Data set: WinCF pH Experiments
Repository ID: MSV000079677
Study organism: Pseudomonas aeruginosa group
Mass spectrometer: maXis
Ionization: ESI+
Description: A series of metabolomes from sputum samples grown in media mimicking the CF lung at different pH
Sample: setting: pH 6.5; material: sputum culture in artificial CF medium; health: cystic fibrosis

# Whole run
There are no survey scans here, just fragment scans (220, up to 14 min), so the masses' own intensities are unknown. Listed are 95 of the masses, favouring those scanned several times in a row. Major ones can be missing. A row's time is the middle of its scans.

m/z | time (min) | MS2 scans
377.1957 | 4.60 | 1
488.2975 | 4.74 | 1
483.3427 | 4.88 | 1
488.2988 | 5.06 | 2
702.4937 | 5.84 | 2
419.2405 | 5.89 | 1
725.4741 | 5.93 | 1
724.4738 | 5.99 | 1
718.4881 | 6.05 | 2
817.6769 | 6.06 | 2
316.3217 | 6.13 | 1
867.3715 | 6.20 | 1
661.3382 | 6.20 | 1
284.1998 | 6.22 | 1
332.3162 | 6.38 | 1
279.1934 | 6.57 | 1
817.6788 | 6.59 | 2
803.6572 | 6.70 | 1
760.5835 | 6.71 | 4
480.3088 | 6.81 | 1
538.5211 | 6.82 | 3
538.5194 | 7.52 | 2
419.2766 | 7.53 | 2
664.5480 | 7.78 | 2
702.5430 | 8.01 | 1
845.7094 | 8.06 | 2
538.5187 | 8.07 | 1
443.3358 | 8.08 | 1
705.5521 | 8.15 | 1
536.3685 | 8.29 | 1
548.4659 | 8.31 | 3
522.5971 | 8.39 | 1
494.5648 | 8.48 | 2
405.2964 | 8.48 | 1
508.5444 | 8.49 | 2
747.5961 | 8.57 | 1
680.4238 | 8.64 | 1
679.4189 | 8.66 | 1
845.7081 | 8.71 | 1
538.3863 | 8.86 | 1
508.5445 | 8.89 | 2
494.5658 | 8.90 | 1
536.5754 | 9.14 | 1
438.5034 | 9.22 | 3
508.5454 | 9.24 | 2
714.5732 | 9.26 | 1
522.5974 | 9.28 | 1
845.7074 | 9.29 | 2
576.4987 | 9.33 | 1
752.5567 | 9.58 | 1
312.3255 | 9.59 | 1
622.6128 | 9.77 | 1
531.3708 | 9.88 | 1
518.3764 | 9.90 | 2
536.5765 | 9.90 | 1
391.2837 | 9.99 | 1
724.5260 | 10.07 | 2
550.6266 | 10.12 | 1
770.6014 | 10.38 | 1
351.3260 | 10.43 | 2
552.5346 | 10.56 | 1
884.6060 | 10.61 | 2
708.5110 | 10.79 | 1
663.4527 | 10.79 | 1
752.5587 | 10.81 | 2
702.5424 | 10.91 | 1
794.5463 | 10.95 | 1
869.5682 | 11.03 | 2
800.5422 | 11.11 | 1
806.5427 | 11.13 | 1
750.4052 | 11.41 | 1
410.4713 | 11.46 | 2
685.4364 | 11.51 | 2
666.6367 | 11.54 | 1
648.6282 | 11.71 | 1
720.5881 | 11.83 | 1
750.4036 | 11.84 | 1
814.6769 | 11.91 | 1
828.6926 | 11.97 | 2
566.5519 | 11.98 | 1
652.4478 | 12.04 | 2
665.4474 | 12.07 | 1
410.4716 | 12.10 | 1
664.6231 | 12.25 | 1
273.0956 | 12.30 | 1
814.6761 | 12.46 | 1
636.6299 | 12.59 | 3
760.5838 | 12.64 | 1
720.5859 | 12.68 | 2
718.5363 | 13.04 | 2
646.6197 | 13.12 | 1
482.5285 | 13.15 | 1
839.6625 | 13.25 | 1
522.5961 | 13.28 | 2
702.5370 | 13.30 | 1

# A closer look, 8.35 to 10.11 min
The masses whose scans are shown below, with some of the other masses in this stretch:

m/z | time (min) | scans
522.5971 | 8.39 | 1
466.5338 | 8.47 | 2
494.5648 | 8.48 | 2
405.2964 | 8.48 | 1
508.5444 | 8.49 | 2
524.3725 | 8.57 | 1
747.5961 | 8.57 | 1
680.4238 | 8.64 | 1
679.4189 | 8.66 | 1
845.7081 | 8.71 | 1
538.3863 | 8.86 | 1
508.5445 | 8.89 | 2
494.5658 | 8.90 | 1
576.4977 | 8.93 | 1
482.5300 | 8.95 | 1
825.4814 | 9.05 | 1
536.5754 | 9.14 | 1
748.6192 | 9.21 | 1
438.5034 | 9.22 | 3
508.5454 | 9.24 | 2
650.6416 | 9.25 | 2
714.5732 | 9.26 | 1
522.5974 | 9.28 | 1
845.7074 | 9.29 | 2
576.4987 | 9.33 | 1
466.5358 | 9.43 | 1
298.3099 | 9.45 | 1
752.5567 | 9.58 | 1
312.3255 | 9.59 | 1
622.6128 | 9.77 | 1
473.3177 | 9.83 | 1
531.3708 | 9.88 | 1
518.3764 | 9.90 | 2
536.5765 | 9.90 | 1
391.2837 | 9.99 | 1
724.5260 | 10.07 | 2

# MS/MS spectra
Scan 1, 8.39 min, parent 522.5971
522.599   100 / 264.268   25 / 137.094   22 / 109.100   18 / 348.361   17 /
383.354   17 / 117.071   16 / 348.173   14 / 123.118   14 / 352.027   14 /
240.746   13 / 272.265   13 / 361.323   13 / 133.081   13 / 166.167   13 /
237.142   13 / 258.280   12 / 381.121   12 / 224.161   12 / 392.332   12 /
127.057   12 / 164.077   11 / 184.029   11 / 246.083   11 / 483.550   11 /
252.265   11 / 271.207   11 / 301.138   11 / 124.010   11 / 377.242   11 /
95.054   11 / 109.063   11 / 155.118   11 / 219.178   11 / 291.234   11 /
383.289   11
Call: Ion formula probably C36H76N+. Some main peaks are unassigned, so the spectrum may be mixed.

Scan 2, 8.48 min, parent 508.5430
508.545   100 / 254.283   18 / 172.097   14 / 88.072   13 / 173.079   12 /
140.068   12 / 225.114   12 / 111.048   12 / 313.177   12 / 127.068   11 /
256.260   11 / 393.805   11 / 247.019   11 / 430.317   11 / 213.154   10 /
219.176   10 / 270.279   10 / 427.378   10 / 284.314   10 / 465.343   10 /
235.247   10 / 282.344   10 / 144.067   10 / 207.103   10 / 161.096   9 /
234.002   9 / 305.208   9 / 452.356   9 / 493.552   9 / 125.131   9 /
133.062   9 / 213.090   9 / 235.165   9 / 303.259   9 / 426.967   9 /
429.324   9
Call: Ion formula probably C34H70NO+. A better scan would help confirm this.

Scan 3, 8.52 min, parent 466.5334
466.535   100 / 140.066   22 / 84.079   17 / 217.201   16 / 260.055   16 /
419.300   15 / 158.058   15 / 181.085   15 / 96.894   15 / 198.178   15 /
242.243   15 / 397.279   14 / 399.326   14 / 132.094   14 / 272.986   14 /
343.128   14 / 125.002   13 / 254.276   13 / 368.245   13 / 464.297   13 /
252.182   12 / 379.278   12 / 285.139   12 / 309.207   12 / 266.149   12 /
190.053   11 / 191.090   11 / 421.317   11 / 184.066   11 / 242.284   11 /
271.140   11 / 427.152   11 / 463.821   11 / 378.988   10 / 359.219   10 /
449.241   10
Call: Ion formula probably C32H68N+. A better scan would help confirm this. Some main peaks are unassigned, so the spectrum may be mixed.

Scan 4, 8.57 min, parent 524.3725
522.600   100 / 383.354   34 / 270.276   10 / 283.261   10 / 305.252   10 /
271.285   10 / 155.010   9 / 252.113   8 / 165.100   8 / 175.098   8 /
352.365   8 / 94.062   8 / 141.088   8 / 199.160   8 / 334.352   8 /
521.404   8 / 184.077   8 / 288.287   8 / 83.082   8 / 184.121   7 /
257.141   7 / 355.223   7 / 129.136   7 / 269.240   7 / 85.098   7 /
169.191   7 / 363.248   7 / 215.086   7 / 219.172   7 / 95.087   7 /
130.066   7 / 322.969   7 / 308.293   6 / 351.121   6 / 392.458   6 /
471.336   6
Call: Ion formula probably C26H55NO7P+. Some main peaks are unassigned, so the spectrum may be mixed.

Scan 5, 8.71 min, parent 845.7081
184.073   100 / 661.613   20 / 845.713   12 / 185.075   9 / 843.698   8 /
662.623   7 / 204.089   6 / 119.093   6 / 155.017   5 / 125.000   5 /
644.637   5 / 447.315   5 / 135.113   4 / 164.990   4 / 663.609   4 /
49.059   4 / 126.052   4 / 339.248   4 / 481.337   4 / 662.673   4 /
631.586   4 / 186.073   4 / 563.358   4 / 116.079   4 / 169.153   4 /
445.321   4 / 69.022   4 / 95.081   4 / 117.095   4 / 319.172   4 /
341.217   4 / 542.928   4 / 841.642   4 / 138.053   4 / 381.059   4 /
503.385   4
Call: Ion formula probably C48H98N2O7P+. (p = 0.74). Likely class: Glycerophospholipids.
Peak formulas, by exact mass:
  125.000: C2H6O4P+
  135.113: C5H15N2O2+
  481.337: C23H50N2O6P+
  661.613: C43H81O4+
  663.609: C46H79O2+
  845.713: C48H98N2O7P+ precursor

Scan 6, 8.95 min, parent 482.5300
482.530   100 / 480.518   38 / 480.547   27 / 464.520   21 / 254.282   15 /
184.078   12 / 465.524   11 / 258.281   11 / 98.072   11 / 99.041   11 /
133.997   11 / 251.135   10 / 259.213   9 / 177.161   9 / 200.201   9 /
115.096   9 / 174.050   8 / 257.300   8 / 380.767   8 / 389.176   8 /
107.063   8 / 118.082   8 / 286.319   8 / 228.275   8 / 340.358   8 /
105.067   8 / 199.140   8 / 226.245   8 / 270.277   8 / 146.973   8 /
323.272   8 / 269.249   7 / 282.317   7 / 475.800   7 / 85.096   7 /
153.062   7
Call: The ion is C32H68NO+. A better scan would help confirm this.

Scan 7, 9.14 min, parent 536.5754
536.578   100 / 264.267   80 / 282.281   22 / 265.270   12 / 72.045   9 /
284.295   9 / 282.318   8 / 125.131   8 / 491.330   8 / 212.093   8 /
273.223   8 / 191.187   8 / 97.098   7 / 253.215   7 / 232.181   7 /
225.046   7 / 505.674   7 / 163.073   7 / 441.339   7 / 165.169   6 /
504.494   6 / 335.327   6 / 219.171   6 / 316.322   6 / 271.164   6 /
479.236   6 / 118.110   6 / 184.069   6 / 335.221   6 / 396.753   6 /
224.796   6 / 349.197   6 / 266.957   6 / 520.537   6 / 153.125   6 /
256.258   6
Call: Ion formula probably C36H74NO+. A better scan would help confirm this. (p = 0.70).
Peak formulas, by exact mass:
  72.045: C3H6NO+
  264.267: C18H34N+
  282.281: C18H36NO+
  284.295: C18H38NO+
  536.578: C36H74NO+ precursor

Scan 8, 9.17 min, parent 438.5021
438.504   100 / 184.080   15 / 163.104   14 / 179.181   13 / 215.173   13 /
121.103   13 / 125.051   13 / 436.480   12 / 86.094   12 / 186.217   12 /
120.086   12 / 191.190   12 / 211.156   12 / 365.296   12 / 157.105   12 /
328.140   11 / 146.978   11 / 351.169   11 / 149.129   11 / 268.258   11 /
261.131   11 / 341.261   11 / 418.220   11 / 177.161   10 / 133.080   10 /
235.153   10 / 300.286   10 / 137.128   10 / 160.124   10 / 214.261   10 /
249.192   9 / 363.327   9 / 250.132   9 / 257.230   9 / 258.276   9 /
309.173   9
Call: Ion formula probably C30H64N+. A better scan would help confirm this. Some main peaks are unassigned, so the spectrum may be mixed.

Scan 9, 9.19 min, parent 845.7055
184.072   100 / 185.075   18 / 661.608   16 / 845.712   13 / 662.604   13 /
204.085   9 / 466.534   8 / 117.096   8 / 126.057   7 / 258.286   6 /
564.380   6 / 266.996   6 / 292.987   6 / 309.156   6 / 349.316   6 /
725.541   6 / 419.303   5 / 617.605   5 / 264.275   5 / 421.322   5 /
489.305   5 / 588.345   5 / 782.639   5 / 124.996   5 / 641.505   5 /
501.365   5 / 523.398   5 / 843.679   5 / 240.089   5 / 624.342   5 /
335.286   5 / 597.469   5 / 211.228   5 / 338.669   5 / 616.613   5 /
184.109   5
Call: A weak lead: PC O-40:2, C48H94NO7P, [M+NH4]+. A better scan would help confirm this. (p = 0.67).
Peak formulas, by exact mass:
  184.109: C6H19NO3P+
  309.156: C12H26N2O5P+
  466.534: C32H68N+
  501.365: C23H54N2O7P+
  617.605: C45H77+
  662.604: C42H80NO4+
  782.639: C46H89NO6P+
  845.712: C48H98N2O7P+ precursor

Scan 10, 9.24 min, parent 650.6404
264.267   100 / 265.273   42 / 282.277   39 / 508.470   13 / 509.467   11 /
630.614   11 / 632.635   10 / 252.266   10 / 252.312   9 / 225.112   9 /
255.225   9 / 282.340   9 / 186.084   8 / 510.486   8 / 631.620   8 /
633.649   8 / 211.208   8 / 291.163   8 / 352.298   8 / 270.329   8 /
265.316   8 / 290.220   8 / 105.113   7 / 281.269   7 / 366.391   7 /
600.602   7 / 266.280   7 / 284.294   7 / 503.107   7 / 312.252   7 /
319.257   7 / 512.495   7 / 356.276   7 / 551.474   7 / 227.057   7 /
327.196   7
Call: Ion formula probably C42H84NO3+. (p = 0.57).
Peak formulas, by exact mass:
  264.267: C18H34N+
  284.294: C18H38NO+
  312.252: C18H34NO3+
  508.470: C32H62NO3+ (C10H22 lost)
  510.486: C32H64NO3+ (C10H20 lost)
  632.635: C42H82NO2+ (H2O lost)

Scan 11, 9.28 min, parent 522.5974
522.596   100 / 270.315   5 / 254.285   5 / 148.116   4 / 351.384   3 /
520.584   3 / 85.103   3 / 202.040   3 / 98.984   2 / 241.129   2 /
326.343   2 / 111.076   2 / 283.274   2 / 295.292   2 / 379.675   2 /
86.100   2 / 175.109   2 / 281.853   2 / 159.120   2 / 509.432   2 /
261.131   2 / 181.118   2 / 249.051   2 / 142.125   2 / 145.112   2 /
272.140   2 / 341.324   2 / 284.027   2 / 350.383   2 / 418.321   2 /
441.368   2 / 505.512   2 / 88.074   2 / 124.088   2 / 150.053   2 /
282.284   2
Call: Ion formula probably C36H76N+.

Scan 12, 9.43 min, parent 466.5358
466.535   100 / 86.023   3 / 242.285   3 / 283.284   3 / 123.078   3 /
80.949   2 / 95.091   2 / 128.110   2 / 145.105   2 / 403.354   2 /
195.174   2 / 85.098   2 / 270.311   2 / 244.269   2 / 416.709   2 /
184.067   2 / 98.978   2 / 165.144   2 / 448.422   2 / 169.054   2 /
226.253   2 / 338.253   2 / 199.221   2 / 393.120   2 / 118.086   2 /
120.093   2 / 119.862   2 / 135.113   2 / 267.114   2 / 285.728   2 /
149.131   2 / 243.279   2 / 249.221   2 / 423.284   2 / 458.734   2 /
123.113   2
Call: Ion formula probably C32H68N+. A better scan would help confirm this.

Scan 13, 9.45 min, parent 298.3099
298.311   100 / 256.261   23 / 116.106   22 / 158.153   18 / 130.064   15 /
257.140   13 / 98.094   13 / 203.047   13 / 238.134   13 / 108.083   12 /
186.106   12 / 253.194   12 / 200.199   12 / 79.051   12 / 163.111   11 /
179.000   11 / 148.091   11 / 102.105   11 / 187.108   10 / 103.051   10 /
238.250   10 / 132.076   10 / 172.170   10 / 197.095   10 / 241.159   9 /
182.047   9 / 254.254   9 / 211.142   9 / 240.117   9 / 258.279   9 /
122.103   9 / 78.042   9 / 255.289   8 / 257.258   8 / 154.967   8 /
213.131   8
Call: The ion is C19H40NO+.

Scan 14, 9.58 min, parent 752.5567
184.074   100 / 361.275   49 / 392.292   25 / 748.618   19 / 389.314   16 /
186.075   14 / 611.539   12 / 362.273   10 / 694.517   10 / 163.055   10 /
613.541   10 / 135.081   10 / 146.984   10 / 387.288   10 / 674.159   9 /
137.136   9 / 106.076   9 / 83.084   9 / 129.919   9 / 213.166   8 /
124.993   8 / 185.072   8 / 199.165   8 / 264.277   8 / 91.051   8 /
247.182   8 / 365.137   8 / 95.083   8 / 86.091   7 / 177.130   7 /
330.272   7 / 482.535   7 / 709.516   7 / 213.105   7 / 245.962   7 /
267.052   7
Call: Ion formula probably C43H79NO7P+. (p = 0.68). Likely class: Glycerophospholipids.
Peak formulas, by exact mass:
  135.081: C9H11O+
  146.984: C4H4O4P+
  186.075: C8H12NO4+
  361.275: C23H37O3+
  387.288: C25H39O3+
  611.539: C41H71O3+ (C2H8NO4P lost)
  694.517: C40H73NO6P+ (C3H6O lost)
  709.516: C41H74O7P+ (C2H5N lost)

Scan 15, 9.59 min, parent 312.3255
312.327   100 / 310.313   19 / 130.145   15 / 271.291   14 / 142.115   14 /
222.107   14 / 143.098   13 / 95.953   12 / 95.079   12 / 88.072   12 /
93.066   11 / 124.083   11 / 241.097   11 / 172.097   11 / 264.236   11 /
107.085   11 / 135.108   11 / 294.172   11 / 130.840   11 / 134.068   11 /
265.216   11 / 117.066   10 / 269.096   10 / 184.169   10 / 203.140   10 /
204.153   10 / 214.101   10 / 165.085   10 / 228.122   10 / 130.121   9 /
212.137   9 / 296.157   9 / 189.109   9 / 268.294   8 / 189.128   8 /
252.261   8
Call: Ion formula probably C20H42NO+. Some main peaks are unassigned, so the spectrum may be mixed.

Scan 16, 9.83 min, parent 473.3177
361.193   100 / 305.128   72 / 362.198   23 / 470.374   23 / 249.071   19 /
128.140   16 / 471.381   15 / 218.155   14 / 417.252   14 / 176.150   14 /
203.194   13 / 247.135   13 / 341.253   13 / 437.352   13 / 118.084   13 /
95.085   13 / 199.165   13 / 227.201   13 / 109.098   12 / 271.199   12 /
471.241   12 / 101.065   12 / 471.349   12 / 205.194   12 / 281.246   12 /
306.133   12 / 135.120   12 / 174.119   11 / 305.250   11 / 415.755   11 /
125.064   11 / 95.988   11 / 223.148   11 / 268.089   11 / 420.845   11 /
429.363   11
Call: Ion formula probably C29H46O3P+. A better scan would help confirm this.

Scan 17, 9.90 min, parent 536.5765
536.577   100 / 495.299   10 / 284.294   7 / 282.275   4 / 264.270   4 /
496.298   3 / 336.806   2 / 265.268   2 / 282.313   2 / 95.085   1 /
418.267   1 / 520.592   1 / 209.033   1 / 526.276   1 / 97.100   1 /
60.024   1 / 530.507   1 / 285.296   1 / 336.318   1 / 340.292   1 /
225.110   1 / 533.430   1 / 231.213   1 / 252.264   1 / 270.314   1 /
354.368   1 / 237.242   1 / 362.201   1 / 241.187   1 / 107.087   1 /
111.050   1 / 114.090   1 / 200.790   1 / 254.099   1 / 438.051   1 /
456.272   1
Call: Ion formula probably C36H74NO+.

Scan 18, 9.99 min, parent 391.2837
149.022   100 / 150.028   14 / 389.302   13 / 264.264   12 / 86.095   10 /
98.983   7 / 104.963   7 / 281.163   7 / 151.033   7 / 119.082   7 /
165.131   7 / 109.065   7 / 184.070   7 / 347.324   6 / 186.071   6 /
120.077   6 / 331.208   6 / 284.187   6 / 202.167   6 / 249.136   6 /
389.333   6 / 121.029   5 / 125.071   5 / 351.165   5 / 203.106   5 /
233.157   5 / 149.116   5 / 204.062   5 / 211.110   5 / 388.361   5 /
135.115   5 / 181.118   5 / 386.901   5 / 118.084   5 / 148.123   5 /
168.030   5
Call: By mass alone: 149.116 C7H17O3+, 109.065 C7H9O+.

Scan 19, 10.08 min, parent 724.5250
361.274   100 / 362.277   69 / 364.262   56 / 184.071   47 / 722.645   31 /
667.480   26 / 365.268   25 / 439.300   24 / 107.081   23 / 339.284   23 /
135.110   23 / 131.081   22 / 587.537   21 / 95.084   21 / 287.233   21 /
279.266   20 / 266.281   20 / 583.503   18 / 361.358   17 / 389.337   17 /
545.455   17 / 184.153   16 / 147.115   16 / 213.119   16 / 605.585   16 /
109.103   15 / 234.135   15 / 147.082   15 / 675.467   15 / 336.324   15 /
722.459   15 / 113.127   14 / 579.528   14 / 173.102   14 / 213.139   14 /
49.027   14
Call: The ion is C41H75NO7P+. A better scan would help confirm this.

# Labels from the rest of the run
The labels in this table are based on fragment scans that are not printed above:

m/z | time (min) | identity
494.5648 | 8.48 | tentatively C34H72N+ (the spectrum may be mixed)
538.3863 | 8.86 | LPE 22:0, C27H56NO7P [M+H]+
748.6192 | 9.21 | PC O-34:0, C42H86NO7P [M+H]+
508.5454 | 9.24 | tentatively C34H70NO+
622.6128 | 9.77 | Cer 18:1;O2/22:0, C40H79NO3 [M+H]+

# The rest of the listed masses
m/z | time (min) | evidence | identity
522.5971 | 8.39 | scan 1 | tentatively C36H76N+ (the spectrum may be mixed)
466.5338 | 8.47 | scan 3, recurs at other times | tentatively C32H68N+ (the spectrum may be mixed) (perhaps background, or a peak's tail)
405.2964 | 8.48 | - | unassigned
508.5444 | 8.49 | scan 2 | tentatively C34H70NO+
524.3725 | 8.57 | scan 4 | tentatively C26H55NO7P+ (the spectrum may be mixed)
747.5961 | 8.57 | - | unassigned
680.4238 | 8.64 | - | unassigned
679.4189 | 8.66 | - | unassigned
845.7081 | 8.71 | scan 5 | tentatively C48H98N2O7P+
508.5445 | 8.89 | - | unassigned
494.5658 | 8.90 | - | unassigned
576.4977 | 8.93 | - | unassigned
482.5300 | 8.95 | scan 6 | probably C32H68NO+
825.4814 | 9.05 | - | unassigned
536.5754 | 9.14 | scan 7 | tentatively C36H74NO+
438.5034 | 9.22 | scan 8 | tentatively C30H64N+ (the spectrum may be mixed)
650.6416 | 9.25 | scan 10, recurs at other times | tentatively C42H84NO3+ (perhaps background, or a peak's tail)
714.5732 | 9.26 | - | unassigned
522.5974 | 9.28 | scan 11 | tentatively C36H76N+
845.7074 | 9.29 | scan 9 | tentatively PC O-40:2, C48H94NO7P [M+NH4]+
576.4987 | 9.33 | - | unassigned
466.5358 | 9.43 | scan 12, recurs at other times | tentatively C32H68N+ (perhaps background, or a peak's tail)
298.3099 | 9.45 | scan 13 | probably C19H40NO+
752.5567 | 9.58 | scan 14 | tentatively C43H79NO7P+
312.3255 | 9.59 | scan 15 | tentatively C20H42NO+ (the spectrum may be mixed)
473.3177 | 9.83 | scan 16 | tentatively C29H46O3P+
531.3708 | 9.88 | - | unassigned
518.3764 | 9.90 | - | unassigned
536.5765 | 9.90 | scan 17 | tentatively C36H74NO+
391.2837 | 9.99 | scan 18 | unassigned
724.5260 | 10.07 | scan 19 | probably C41H75NO7P+